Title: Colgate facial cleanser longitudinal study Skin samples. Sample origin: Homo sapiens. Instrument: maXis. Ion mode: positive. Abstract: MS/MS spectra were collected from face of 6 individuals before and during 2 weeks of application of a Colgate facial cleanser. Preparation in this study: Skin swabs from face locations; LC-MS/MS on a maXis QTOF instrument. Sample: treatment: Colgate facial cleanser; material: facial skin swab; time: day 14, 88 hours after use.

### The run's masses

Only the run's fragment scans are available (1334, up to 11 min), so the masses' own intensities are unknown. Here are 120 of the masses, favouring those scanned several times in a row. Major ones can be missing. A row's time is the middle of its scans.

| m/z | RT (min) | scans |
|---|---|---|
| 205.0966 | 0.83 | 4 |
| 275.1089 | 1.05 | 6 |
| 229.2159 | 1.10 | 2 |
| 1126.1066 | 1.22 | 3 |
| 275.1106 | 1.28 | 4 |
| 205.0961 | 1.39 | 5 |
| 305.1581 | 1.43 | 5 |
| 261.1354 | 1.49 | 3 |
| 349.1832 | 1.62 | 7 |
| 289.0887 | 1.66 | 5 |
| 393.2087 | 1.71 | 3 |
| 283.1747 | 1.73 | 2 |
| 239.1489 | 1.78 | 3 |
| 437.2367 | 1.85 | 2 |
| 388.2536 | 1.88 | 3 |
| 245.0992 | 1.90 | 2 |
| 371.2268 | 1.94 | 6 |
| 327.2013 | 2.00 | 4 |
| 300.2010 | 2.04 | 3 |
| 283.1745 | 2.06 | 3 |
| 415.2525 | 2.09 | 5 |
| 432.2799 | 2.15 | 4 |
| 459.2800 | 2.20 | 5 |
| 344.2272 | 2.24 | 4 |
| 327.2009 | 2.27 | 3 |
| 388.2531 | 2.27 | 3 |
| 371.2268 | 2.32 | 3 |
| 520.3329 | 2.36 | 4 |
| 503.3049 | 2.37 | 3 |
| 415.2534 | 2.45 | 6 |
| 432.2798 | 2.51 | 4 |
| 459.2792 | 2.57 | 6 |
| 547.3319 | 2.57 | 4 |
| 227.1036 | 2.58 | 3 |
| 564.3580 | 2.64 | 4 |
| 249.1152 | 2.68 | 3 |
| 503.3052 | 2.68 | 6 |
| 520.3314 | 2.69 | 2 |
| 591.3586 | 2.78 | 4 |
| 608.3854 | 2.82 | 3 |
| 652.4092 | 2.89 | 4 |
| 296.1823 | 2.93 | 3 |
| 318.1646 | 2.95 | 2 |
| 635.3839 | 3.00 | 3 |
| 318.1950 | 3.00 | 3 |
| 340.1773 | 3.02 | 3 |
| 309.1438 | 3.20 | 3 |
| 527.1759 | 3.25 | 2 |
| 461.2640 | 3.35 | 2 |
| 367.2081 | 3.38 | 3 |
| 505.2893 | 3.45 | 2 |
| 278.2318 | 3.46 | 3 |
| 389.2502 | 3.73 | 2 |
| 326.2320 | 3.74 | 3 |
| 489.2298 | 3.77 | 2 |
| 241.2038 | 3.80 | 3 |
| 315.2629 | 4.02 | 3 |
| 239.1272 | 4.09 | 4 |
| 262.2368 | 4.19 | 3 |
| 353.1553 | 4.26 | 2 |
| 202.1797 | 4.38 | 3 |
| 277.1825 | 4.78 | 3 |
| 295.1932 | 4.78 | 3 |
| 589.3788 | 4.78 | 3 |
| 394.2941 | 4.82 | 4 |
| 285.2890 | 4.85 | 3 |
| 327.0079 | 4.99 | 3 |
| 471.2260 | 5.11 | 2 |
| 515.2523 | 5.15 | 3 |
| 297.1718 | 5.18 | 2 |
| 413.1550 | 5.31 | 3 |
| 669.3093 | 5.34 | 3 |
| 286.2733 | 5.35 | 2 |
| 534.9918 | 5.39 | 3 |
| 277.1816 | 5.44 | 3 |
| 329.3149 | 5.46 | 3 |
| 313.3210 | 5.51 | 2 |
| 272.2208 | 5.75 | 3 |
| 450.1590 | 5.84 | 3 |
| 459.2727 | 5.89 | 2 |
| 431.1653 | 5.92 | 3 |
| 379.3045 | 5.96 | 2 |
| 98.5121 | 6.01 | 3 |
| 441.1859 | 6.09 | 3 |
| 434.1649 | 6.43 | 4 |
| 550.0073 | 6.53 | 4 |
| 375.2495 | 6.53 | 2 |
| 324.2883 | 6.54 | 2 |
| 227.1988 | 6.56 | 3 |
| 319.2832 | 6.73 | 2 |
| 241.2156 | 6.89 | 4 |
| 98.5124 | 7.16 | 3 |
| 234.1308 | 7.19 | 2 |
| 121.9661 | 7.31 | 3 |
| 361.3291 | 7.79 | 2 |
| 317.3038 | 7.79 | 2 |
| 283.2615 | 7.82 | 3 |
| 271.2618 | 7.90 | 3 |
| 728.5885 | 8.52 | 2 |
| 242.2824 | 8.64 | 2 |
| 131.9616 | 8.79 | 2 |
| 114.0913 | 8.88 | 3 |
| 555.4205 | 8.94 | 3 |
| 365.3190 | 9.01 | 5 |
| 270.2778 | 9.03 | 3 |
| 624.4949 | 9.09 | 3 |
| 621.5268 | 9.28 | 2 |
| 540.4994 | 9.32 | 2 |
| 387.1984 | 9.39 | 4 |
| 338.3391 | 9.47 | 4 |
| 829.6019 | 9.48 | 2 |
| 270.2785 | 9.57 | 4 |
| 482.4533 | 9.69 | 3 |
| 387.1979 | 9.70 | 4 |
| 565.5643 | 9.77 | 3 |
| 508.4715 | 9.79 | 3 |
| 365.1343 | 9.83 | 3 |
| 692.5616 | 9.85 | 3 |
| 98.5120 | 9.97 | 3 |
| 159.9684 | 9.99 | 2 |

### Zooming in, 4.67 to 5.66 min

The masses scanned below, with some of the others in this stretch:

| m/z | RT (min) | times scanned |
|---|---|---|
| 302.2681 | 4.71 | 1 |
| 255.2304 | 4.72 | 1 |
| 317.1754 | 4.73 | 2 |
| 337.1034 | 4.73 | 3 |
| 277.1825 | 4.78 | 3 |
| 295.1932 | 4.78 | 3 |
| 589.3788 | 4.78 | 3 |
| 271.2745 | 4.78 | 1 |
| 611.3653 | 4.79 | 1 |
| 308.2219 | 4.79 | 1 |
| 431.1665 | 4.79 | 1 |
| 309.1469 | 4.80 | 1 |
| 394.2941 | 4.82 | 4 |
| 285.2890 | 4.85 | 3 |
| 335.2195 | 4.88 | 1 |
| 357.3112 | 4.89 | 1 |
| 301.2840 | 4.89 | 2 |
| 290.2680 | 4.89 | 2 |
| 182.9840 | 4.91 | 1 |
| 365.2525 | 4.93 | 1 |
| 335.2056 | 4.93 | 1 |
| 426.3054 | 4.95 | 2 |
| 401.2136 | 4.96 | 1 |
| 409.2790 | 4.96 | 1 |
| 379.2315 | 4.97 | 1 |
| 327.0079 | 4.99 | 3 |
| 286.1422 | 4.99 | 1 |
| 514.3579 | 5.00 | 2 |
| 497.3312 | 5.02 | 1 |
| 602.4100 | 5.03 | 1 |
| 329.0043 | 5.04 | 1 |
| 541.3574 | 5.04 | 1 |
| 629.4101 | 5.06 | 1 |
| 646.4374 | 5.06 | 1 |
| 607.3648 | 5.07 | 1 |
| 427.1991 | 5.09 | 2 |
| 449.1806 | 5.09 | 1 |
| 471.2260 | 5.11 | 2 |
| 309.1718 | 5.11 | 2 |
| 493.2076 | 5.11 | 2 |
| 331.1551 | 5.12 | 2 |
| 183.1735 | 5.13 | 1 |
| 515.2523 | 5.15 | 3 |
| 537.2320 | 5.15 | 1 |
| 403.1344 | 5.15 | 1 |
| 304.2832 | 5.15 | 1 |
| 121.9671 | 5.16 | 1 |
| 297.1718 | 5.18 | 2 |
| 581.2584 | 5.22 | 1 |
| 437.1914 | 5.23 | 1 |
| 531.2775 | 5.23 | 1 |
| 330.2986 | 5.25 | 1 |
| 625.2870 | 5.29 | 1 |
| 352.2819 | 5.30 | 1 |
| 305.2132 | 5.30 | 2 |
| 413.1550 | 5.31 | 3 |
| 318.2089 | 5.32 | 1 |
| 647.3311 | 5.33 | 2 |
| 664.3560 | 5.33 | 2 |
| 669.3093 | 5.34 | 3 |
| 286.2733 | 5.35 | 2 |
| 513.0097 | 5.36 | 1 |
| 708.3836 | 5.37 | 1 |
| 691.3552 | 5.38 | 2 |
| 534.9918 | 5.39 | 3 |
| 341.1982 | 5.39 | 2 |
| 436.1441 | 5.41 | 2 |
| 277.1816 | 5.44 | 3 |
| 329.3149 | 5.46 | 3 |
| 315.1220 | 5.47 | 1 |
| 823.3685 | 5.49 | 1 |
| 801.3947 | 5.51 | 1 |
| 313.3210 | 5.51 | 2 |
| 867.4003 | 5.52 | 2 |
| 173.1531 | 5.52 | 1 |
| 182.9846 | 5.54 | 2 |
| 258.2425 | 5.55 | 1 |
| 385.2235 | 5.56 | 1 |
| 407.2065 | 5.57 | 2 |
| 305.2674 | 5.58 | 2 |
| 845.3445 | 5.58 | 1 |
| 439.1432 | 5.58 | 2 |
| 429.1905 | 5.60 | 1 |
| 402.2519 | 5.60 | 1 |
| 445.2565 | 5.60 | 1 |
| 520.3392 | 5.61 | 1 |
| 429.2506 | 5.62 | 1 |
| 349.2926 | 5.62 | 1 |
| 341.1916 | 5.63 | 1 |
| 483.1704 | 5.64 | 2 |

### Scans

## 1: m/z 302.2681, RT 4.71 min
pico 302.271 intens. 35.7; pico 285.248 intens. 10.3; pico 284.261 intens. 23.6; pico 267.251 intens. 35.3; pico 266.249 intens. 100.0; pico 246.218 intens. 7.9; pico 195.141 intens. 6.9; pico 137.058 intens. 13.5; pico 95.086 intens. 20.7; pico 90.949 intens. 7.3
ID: C17H36NO3+; most likely C17H35NO3 as [M+H]+. No structure assigned.
Possible structures for C17H35NO3 [M+H]+ (probability):
14-(2-hydroxypropylamino)tetradecanoic acid, CC(O)CNCCCCCCCCCCCCCC(=O)O, p=4%
2-(hydroxymethyl)-6-undecylpiperidine-3,4-diol, CCCCCCCCCCCC1CC(O)C(O)C(CO)N1, p=4%
2-dodecyl-5-(hydroxymethyl)pyrrolidine-3,4-diol, CCCCCCCCCCCCC1NC(CO)C(O)C1O, p=4%
not listed, p=88%
Peak assignments:
95.086 C7H11+
266.249 C17H32NO+ loss of 2 H2O
302.271 C17H36NO3+ (precursor)

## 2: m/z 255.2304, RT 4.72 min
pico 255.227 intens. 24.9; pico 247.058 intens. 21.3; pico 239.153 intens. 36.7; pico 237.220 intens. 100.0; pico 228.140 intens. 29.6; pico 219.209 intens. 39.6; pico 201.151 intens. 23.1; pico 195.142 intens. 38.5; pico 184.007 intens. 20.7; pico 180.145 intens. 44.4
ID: C16H31O2+; most likely C16H30O2 as [M+H]+. No structure assigned. Much of the strong signal is not assigned to this ion.

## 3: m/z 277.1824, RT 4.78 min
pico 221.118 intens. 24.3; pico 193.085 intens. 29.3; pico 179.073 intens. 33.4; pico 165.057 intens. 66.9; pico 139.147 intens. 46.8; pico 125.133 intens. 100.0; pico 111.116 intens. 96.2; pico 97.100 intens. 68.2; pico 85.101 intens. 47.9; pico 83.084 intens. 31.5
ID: Ion formula C14H29O3S+; adduct and structure open.
Peak assignments:
83.084 C6H11+
85.101 C6H13+
97.100 C7H13+
111.116 C8H15+
125.133 C9H17+
139.147 C10H19+
165.057 C6H13O3S+
179.073 C7H15O3S+ loss of C7H14

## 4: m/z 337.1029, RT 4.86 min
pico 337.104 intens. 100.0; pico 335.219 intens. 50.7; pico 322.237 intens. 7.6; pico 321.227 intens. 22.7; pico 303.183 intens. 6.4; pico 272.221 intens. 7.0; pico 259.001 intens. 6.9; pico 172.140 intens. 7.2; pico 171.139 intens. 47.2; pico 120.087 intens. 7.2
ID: Ion formula probably C18H18NaO5+. This ion alone may not settle the call. Much of the strong signal is not assigned to this ion.

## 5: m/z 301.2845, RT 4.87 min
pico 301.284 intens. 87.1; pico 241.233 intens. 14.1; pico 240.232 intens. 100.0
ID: [M+H]+ of C17H36N2O2; probably lauramidopropyl dimethylamine oxide, CCCCCCCCCCCC(=O)NCCC[N+](C)(C)[O-] or a near isomer. Class: Fatty Acyls.
Peak assignments:
240.232 C15H30NO+ loss of C2H7NO
301.284 C17H37N2O2+ (precursor)

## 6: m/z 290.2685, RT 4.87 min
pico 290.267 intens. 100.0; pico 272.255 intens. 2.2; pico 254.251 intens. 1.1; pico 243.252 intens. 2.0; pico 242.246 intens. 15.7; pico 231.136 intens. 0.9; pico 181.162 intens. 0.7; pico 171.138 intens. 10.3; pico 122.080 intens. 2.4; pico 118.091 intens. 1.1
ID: Ion formula probably C16H36NO3+.
Possible structures for C16H35NO3 [M+H]+ (probability):
N,N-bis(2-hydroxyethyl)dodecan-1-amine oxide, CCCCCCCCCCCC[N+]([O-])(CCO)CCO, p=11%
N,N-bis(hydroxymethyl)tetradecan-1-amine oxide, CCCCCCCCCCCCCC[N+]([O-])(CO)CO, p=4%
not listed, p=85%
Peak assignments:
122.080 C4H12NO3+
242.246 C15H32NO+ loss of CH4O2
290.267 C16H36NO3+ (precursor)

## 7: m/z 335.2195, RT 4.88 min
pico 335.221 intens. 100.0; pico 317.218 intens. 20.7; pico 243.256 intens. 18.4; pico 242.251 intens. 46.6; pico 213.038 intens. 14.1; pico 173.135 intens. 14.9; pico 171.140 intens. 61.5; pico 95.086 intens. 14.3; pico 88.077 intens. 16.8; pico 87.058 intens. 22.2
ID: Ion formula probably C20H31O4+. A better scan would help confirm this.

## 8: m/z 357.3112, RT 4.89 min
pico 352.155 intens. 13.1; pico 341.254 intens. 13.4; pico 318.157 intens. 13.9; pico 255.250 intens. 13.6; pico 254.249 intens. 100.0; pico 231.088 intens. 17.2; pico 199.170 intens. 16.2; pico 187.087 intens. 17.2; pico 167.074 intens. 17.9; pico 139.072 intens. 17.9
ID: Ion formula probably C20H41N2O3+.

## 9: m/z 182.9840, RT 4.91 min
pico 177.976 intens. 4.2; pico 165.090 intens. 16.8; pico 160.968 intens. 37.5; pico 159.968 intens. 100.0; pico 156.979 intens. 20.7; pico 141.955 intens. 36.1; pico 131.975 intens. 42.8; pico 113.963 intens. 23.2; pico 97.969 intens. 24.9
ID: Likely inorganic or metal-containing ion.

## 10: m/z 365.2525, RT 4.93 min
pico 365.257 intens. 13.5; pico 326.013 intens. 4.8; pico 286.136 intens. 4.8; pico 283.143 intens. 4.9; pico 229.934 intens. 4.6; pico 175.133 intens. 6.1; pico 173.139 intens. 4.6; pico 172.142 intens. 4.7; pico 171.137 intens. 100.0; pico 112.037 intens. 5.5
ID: Ion formula probably C18H37O7+. This ion alone may not settle the call.
Peak assignments:
171.137 C10H19O2+
175.133 C9H19O3+

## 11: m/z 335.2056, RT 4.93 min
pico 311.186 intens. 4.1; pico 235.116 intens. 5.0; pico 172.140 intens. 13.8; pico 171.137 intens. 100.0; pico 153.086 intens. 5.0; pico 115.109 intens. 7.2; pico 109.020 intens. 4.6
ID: Ranked ion formulas (unconfirmed): C16H31O7+ 0.32.

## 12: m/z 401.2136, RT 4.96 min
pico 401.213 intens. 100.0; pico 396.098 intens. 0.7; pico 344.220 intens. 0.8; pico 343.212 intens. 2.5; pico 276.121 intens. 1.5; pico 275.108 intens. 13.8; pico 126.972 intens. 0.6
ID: Ion formula probably C18H34NaO8+.
Peak assignments:
275.108 C10H20NaO7+
343.212 C18H31O6+
401.213 C18H34NaO8+ (precursor)

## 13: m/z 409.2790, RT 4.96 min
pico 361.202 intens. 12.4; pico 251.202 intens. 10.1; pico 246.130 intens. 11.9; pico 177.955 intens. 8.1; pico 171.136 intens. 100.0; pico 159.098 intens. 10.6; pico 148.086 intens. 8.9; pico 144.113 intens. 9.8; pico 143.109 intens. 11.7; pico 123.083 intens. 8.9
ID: C20H41O8+; most likely C20H40O8 as [M+H]+. No structure assigned. A better scan would help confirm this.
Possible structures for C20H40O8 [M+H]+ (probability):
CCCCCCCC(=O)OCCOCCOCCOCCOCCOCCO, p=42%
not listed, p=58%
Peak assignments:
171.136 C10H19O2+

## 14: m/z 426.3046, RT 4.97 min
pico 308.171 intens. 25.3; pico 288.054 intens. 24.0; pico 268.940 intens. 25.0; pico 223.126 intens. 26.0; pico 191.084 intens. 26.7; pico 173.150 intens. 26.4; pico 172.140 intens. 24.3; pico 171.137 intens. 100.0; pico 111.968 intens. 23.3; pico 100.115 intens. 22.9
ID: Appears at about the same time as scan 13, and together they fit one molecule, C20H40O8, as [M+H]+ there and [M+NH4]+ here. The ion is then C20H44NO8+.

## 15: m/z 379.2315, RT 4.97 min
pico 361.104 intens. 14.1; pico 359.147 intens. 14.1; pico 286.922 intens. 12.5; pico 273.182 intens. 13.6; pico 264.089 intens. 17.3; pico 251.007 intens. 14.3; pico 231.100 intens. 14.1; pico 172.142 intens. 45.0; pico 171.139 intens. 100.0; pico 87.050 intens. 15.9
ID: Ion formula probably C18H35O8+. This ion alone may not settle the call. Much of the strong signal is not assigned to this ion.

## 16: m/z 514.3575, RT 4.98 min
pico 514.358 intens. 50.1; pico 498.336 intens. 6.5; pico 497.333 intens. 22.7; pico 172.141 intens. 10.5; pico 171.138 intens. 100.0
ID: [M+NH4]+ of C24H48O10; a weak lead is CCCCCCCC(=O)OCCOCCOCCOCCOCCOCCOCCOCCO or something close to it. Class: Fatty Acyls.
Possible structures for C24H48O10 [M+NH4]+ (probability):
CCCCCCCC(=O)OCCOCCOCCOCCOCCOCCOCCOCCO, p=42%
CCCCC(CC)C(=O)OCCOCCOCCOCCOCCOCCOCCOCCO, p=23%
not listed, p=35%
Peak assignments:
171.138 C10H19O2+
497.333 C24H49O10+ loss of NH3
514.358 C24H52NO10+ (precursor)

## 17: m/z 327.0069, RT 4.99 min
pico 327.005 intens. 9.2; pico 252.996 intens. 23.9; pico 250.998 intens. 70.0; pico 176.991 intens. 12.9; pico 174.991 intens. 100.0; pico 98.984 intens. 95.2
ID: Ion formula probably C9H19Cl3O4P+.
Possible structures for C9H18Cl3O4P [M+H]+ (probability):
Tris(2-chloropropyl) phosphate, CC(Cl)COP(=O)(OCC(C)Cl)OCC(C)Cl, p=38%
Tris(1-chloro-2-propyl)phosphate, CC(CCl)OP(=O)(OC(C)CCl)OC(C)CCl, p=17%
bis(1-chloropropan-2-yl) 2-chloropropyl phosphate, CC(Cl)COP(=O)(OC(C)CCl)OC(C)CCl, p=6%
1-chloropropan-2-yl bis(2-chloropropyl) phosphate, CC(Cl)COP(=O)(OCC(C)Cl)OC(C)CCl, p=4%
Tris(3-chloropropyl) phosphate, O=P(OCCCCl)(OCCCCl)OCCCCl, p=4%
not listed, p=31%

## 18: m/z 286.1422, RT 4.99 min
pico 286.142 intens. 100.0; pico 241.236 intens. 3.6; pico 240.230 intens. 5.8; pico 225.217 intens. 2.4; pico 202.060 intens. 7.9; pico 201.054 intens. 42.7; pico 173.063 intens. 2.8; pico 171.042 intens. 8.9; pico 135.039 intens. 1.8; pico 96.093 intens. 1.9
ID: Ion formula C17H20NO3+; adduct and structure open. A better scan would help confirm this.
Peak assignments:
201.054 C12H9O3+ loss of C5H11N
286.142 C17H20NO3+ (precursor)

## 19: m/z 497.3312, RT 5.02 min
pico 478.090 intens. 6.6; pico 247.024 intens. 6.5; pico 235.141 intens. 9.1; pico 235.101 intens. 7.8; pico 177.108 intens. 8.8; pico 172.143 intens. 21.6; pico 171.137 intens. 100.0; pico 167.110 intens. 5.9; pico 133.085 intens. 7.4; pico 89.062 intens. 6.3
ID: Elutes with scan 16, and together they fit one molecule, C24H48O10, as [M+NH4]+ there and [M+H]+ here. So this ion is probably C24H49O10+.
Possible structures for C24H48O10 [M+H]+ (probability):
CCCCCCCC(=O)OCCOCCOCCOCCOCCOCCOCCOCCO, p=32%
CCCCC(CC)C(=O)OCCOCCOCCOCCOCCOCCOCCOCCO, p=6%
not listed, p=62%
Peak assignments:
133.085 C6H13O3+
171.137 C10H19O2+

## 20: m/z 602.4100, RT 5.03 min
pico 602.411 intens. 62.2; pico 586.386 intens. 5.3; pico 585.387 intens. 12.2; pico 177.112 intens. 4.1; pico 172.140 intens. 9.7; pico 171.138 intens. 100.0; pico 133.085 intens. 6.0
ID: Tentatively CCCCCCCC(=O)OCCOCCOCCOCCOCCOCCOCCOCCOCCOCCO (C28H56O12, [M+NH4]+).
Possible structures for C28H56O12 [M+NH4]+ (probability):
CCCCCCCC(=O)OCCOCCOCCOCCOCCOCCOCCOCCOCCOCCO, p=57%
CCCCC(CC)C(=O)OCCOCCOCCOCCOCCOCCOCCOCCOCCOCCO, p=19%
not listed, p=24%
Peak assignments:
133.085 C6H13O3+
171.138 C10H19O2+
177.112 C8H17O4+
585.387 C28H57O12+ loss of NH3
602.411 C28H60NO12+ (precursor)

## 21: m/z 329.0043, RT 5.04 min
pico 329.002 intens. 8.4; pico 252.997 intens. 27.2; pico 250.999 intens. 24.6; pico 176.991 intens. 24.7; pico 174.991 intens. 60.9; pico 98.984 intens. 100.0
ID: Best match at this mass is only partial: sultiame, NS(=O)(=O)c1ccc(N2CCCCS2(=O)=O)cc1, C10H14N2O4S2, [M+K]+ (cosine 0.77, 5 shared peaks).

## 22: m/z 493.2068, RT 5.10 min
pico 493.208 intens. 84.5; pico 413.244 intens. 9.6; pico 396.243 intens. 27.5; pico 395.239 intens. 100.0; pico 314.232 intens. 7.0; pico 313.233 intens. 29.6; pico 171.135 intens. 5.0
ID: C20H38NaO10S+; most likely C20H38O10S as [M+Na]+. No structure assigned. This ion alone may not settle the call.
Peak assignments:
313.233 C16H34NaO4+
395.239 C20H36NaO6+ loss of H2O4S
493.208 C20H38NaO10S+ (precursor)

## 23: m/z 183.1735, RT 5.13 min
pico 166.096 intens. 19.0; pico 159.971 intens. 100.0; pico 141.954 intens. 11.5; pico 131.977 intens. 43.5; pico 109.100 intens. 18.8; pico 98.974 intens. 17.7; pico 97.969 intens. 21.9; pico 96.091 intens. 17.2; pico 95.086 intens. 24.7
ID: Ion formula C12H23O+; adduct and structure open. A better scan would help confirm this. Much of the strong signal is not assigned to this ion.

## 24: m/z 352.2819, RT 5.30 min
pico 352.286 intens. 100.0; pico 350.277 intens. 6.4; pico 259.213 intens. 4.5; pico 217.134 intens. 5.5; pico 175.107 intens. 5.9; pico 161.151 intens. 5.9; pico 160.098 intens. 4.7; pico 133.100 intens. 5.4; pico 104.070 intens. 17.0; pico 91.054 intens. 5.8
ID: Ion formula probably C21H38NO3+. A better scan would help confirm this.

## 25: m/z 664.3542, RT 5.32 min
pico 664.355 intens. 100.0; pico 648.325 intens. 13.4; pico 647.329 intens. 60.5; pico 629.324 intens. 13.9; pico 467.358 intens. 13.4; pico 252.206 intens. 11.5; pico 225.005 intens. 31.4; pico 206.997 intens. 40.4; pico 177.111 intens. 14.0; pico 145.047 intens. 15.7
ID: Mass differences fit NH3 to 647.329.

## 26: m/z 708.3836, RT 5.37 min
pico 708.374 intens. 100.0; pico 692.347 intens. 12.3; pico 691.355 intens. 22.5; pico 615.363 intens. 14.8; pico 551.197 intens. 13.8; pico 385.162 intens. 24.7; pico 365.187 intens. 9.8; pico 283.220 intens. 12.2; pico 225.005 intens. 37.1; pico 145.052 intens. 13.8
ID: Mass differences fit NH3 to 691.355.

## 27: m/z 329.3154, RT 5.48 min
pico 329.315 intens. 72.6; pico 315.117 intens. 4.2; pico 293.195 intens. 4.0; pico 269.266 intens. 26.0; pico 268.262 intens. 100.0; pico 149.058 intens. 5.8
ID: C19H41N2O2+; most likely C19H40N2O2 as [M+H]+. No structure assigned. A better scan would help confirm this.
Possible structures for C19H40N2O2 [M+H]+ (probability):
N,N-dimethyl-3-(tetradecanoylamino)propan-1-amine oxide, CCCCCCCCCCCCCC(=O)NCCC[N+](C)(C)[O-], p=42%
not listed, p=58%
Peak assignments:
268.262 C17H34NO+ loss of C2H7NO
329.315 C19H41N2O2+ (precursor)

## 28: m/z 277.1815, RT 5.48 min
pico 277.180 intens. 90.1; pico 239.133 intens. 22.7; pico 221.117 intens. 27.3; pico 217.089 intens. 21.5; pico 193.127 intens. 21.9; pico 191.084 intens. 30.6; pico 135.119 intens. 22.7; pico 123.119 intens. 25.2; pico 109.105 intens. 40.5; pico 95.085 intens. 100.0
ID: Ion formula probably C14H29O3S+. A better scan would help confirm this.

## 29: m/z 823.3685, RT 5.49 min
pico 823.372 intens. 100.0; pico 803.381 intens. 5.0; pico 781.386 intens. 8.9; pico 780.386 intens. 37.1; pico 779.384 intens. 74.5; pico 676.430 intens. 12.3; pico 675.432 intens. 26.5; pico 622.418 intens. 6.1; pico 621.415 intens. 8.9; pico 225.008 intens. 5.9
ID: Ion formula probably C39H60NaO17+.

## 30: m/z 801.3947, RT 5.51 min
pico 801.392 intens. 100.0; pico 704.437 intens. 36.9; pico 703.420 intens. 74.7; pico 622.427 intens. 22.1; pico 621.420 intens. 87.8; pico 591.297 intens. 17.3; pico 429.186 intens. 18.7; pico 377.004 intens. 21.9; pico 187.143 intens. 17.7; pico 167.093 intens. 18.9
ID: Ion formula probably C39H61O17+. This ion alone may not settle the call. Much of the strong signal is not assigned to this ion.

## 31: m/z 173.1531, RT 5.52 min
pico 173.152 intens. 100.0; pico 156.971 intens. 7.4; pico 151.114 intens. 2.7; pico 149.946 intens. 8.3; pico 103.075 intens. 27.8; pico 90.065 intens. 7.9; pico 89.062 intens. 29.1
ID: Ion formula C10H21O2+; adduct and structure open. A better scan would help confirm this.

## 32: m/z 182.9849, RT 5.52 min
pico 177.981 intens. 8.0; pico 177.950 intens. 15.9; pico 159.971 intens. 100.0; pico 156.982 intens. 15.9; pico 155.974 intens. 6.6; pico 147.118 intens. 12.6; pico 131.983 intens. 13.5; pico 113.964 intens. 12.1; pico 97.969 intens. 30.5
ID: Likely inorganic or metal-containing ion.

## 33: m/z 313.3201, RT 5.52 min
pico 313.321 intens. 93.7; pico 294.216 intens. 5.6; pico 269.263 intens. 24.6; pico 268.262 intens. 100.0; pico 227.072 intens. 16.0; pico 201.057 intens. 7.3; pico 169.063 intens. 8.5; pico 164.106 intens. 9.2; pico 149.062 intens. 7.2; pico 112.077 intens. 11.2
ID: C19H41N2O+; most likely C19H40N2O as [M+H]+. No structure assigned.
Possible structures for C19H40N2O [M+H]+ (probability):
N-[3-(dimethylamino)propyl]tetradecanamide, CCCCCCCCCCCCCC(=O)NCCCN(C)C, p=14%
not listed, p=86%
Peak assignments:
268.262 C17H34NO+ loss of C2H7N
313.321 C19H41N2O+ (precursor)

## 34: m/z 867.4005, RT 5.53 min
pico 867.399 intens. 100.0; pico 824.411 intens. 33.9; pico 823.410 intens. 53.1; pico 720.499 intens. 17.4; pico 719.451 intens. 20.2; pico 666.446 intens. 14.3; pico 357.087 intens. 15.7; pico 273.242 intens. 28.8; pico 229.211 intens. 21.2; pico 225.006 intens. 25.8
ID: Mass differences fit CO2 to 823.410.

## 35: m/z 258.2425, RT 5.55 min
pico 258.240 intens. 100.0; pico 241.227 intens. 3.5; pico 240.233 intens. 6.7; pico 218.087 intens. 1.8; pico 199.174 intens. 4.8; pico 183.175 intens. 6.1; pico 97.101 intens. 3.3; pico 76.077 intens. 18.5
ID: C15H32NO2+; most likely C15H31NO2 as [M+H]+. No structure assigned.
Possible structures for C15H31NO2 [M+H]+ (probability):
Lauric isopropanolamide, CCCCCCCCCCCC(=O)NCC(C)O, p=20%
N-(3-hydroxypropyl)dodecanamide, CCCCCCCCCCCC(=O)NCCCO, p=3%
not listed, p=77%
Peak assignments:
76.077 C3H10NO+
97.101 C7H13+
183.175 C12H23O+ loss of C3H9NO
240.233 C15H30NO+ loss of H2O
258.240 C15H32NO2+ (precursor)

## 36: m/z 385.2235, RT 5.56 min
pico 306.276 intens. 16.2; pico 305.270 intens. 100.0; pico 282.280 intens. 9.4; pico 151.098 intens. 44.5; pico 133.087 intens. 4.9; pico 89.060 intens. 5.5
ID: [M+H]+ of C17H36O7S; a weak lead is 2-[2-(2-undecoxyethoxy)ethoxy]ethyl hydrogen sulfate, CCCCCCCCCCCOCCOCCOCCOS(=O)(=O)O or something close to it.
Peak assignments:
89.060 C4H9O2+
133.087 C6H13O3+
151.098 C6H15O4+
305.270 C17H37O4+ loss of SO3

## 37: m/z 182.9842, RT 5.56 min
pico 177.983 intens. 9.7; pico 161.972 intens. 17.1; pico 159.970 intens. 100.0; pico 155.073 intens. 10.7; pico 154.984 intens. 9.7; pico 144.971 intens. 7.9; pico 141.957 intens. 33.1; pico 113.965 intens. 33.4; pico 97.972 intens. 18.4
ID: Likely inorganic or metal-containing ion.

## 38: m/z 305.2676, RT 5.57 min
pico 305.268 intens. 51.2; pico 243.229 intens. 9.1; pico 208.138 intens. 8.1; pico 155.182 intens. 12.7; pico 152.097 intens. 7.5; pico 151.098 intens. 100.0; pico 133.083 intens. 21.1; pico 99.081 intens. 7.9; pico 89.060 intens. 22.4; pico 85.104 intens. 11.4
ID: C17H37O4+; most likely C17H36O4 as [M+H]+. No structure assigned. A better scan would help confirm this.
Possible structures for C17H36O4 [M+H]+ (probability):
2-[2-(2-undecoxyethoxy)ethoxy]ethanol, CCCCCCCCCCCOCCOCCOCCO, p=33%
not listed, p=67%
Peak assignments:
99.081 C6H11O+
151.098 C6H15O4+
305.268 C17H37O4+ (precursor)

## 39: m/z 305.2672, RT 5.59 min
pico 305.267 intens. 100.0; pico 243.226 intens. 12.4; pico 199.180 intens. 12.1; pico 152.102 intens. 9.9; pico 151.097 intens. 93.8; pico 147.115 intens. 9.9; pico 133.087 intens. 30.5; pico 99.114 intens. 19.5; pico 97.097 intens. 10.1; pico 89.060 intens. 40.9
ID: C17H37O4+; most likely C17H36O4 as [M+H]+. No structure assigned. Class: Organooxygen compounds. A better scan would help confirm this.
Possible structures for C17H36O4 [M+H]+ (probability):
2-[2-(2-undecoxyethoxy)ethoxy]ethanol, CCCCCCCCCCCOCCOCCOCCO, p=33%
not listed, p=67%
Peak assignments:
151.097 C6H15O4+
305.267 C17H37O4+ (precursor)

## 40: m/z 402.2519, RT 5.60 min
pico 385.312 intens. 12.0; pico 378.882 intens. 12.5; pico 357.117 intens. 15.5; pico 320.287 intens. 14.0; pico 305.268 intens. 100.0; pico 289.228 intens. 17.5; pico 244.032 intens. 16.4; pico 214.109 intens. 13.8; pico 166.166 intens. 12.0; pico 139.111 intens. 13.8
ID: Appears at about the same time as scan 36, and together they fit one molecule, C17H36O7S, as [M+H]+ there and [M+NH4]+ here. The ion is then C17H40NO7S+.

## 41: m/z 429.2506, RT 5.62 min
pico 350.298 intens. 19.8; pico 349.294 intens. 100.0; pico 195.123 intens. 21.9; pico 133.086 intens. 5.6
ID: [M+H]+ of C19H40O8S; a weak lead is CCCCCCCCCCCOCCOCCOCCOCCOS(=O)(=O)O or something close to it. Class: Organic sulfuric acids and derivatives.
Peak assignments:
133.086 C6H13O3+
195.123 C8H19O5+
349.294 C19H41O5+ loss of SO3

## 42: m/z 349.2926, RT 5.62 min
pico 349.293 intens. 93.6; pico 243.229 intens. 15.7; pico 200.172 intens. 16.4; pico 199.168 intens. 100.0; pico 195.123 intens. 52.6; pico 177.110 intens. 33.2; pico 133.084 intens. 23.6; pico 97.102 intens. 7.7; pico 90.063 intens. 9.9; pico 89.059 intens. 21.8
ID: C19H41O5+; most likely C19H40O5 as [M+H]+. No structure assigned.

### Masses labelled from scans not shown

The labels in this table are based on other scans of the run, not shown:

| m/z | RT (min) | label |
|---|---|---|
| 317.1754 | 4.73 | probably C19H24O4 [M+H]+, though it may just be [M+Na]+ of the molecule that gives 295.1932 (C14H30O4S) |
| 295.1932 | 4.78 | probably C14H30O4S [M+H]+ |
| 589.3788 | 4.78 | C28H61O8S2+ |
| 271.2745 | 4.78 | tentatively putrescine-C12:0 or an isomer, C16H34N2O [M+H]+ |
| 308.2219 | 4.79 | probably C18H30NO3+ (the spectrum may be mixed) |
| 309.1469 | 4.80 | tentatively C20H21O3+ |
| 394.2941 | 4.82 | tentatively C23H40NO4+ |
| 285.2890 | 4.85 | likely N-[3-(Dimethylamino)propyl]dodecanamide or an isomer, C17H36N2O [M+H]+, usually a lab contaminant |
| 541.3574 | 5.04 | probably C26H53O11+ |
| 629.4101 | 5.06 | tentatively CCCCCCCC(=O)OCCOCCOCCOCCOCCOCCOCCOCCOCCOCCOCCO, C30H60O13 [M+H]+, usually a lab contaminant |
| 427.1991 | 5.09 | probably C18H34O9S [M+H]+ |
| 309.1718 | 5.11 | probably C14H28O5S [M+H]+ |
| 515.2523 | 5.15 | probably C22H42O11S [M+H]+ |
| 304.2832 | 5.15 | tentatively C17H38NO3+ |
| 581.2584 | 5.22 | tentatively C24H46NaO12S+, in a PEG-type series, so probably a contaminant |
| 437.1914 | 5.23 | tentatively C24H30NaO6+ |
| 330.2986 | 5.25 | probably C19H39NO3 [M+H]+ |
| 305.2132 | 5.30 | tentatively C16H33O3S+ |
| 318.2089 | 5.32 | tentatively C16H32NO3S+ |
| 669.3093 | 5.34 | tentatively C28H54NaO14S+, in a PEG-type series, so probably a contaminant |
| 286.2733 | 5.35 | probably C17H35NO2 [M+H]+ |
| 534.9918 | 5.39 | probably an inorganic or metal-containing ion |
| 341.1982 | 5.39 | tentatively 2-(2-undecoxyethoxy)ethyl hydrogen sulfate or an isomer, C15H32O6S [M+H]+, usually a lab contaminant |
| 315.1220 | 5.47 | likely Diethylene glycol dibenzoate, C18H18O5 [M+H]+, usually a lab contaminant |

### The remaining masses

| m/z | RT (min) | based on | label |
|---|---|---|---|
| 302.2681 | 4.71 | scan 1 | probably C17H35NO3 [M+H]+ |
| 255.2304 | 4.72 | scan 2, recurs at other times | probably C16H30O2 [M+H]+ (the spectrum may be mixed) (perhaps background, or a peak's tail) |
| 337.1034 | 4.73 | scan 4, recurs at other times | tentatively C18H18NaO5+ (the spectrum may be mixed) (perhaps background, or a peak's tail) |
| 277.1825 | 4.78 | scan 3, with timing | probably [M+H-H2O]+ of the molecule that gives 295.1932 (C14H30O4S) |
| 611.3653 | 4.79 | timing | probably [2M+Na]+ of the molecule that gives 295.1932 (C14H30O4S) |
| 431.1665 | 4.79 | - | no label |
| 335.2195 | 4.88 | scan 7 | tentatively C20H31O4+ |
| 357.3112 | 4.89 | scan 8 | tentatively C20H41N2O3+ |
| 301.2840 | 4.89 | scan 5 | likely lauramidopropyl dimethylamine oxide or an isomer, C17H36N2O2 [M+H]+, usually a lab contaminant |
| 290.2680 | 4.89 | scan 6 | tentatively C16H36NO3+ |
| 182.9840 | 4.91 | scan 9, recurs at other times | probably an inorganic or metal-containing ion (perhaps background, or a peak's tail) |
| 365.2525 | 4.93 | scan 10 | tentatively C18H37O7+ |
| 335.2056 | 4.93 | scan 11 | no label |
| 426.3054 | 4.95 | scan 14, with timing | probably [M+NH4]+ of the molecule that gives 409.2790 (C20H40O8) |
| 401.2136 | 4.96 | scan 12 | tentatively C18H34NaO8+ |
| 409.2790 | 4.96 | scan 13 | probably C20H40O8 [M+H]+ |
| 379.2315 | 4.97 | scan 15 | tentatively C18H35O8+ (the spectrum may be mixed) |
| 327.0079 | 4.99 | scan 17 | tentatively C9H19Cl3O4P+ |
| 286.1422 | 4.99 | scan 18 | probably C17H20NO3+ |
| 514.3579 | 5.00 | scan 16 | tentatively CCCCCCCC(=O)OCCOCCOCCOCCOCCOCCOCCOCCO or an isomer, C24H48O10 [M+NH4]+, usually a lab contaminant |
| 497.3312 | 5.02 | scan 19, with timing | probably [M+H]+ of the molecule that gives 514.3579 (tentatively CCCCCCCC(=O)OCCOCCOCCOCCOCCOCCOCCOCCO or an isomer), usually a lab contaminant |
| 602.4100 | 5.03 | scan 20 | tentatively CCCCCCCC(=O)OCCOCCOCCOCCOCCOCCOCCOCCOCCOCCO, C28H56O12 [M+NH4]+, usually a lab contaminant |
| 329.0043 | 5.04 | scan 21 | no label |
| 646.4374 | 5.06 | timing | probably [M+NH4]+ of the molecule that gives 629.4101 (C30H60O13), usually a lab contaminant |
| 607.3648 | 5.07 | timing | probably [M+Na]+ of the molecule that gives 602.4100 (tentatively CCCCCCCC(=O)OCCOCCOCCOCCOCCOCCOCCOCCOCCOCCO), usually a lab contaminant |
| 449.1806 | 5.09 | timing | probably [M+Na]+ of the molecule that gives 427.1991 (C18H34O9S) |
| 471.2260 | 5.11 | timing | probably [M+H]+ of the molecule that gives 493.2076 (C20H38O10S), in a PEG-type series, so probably a contaminant |
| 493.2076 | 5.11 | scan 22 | probably C20H38O10S [M+Na]+, in a PEG-type series, so probably a contaminant |
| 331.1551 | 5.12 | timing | probably [M+Na]+ of the molecule that gives 309.1718 (C14H28O5S) |
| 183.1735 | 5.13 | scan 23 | probably C12H23O+ (the spectrum may be mixed) |
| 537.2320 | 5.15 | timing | probably [M+Na]+ of the molecule that gives 515.2523 (C22H42O11S) |
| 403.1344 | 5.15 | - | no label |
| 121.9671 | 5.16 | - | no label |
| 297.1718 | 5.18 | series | probably an ethoxylated polymer, in a series with steps of C2H4O |
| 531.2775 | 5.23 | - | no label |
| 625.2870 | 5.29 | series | probably an ethoxylated polymer, in a series with steps of C2H4O |
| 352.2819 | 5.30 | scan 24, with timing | tentatively C21H38NO3+, though it may just be [M+Na]+ of the molecule that gives 330.2986 (C19H39NO3) |
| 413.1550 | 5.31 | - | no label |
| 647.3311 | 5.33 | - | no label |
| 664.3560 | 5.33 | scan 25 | no label |
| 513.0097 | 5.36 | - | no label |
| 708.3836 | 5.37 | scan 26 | no label |
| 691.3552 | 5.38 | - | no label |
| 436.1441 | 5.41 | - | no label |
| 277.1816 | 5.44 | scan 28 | tentatively C14H29O3S+ |
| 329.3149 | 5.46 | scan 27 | probably C19H40N2O2 [M+H]+ |
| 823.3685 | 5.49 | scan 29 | tentatively C39H60NaO17+ |
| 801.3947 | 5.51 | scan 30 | tentatively C39H61O17+ (the spectrum may be mixed) |
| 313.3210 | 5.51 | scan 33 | probably C19H40N2O [M+H]+ |
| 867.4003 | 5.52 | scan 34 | no label |
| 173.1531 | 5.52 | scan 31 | probably C10H21O2+ |
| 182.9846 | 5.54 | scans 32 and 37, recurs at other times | probably an inorganic or metal-containing ion (perhaps background, or a peak's tail) |
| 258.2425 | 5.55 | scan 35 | probably C15H31NO2 [M+H]+ |
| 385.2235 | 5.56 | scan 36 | tentatively 2-[2-(2-undecoxyethoxy)ethoxy]ethyl hydrogen sulfate or an isomer, C17H36O7S [M+H]+, usually a lab contaminant |
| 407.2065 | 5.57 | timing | probably [M+Na]+ of the molecule that gives 385.2235 (C17H36O7S), usually a lab contaminant |
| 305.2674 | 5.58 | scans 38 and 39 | probably C17H36O4 [M+H]+ |
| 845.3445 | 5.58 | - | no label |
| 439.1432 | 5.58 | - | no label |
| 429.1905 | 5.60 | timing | probably [M+2Na-H]+ of the molecule that gives 385.2235 (C17H36O7S), usually a lab contaminant |
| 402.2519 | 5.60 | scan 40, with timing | probably [M+NH4]+ of the molecule that gives 385.2235 (C17H36O7S), usually a lab contaminant |
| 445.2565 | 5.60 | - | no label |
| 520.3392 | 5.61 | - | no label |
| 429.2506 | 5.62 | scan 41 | tentatively CCCCCCCCCCCOCCOCCOCCOCCOS(=O)(=O)O or an isomer, C19H40O8S [M+H]+, usually a lab contaminant |
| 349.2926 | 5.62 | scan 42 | probably C19H40O5 [M+H]+ |
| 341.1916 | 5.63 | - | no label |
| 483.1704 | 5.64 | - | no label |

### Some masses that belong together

- At 4.78 min, 3 masses probably come from one molecule, C14H30O4S: 295.1932 [M+H]+, 277.1825 [M+H-H2O]+ and 611.3653 [2M+Na]+.
- At 4.96 min, 2 masses probably come from one molecule, C20H40O8: 409.2790 [M+H]+ and 426.3054 [M+NH4]+.
- At 5.00 min, 2 masses probably come from one molecule, tentatively CCCCCCCC(=O)OCCOCCOCCOCCOCCOCCOCCOCCO or an isomer (C24H48O10), usually a lab contaminant: 514.3579 [M+NH4]+ and 497.3312 [M+H]+.
- At 5.03 min, 2 masses probably come from one molecule, tentatively CCCCCCCC(=O)OCCOCCOCCOCCOCCOCCOCCOCCOCCOCCO (C28H56O12), usually a lab contaminant: 602.4100 [M+NH4]+ and 607.3648 [M+Na]+.
- At 5.06 min, 2 masses probably come from one molecule, tentatively CCCCCCCC(=O)OCCOCCOCCOCCOCCOCCOCCOCCOCCOCCOCCO (C30H60O13), usually a lab contaminant: 629.4101 [M+H]+ and 646.4374 [M+NH4]+.
- At 5.09 min, 2 masses probably come from one molecule, C18H34O9S: 427.1991 [M+H]+ and 449.1806 [M+Na]+.
- At 5.11 min, 2 masses probably come from one molecule, C14H28O5S: 309.1718 [M+H]+ and 331.1551 [M+Na]+.
- At 5.11 min, 2 masses probably come from one molecule, C20H38O10S, in a PEG-type series, so probably a contaminant: 493.2076 [M+Na]+ and 471.2260 [M+H]+.
- At 5.15 min, 2 masses probably come from one molecule, C22H42O11S: 515.2523 [M+H]+ and 537.2320 [M+Na]+.
- At 5.56 min, 4 masses probably come from one molecule, tentatively 2-[2-(2-undecoxyethoxy)ethoxy]ethyl hydrogen sulfate or an isomer (C17H36O7S), usually a lab contaminant: 385.2235 [M+H]+, 407.2065 [M+Na]+, 402.2519 [M+NH4]+ and 429.1905 [M+2Na-H]+.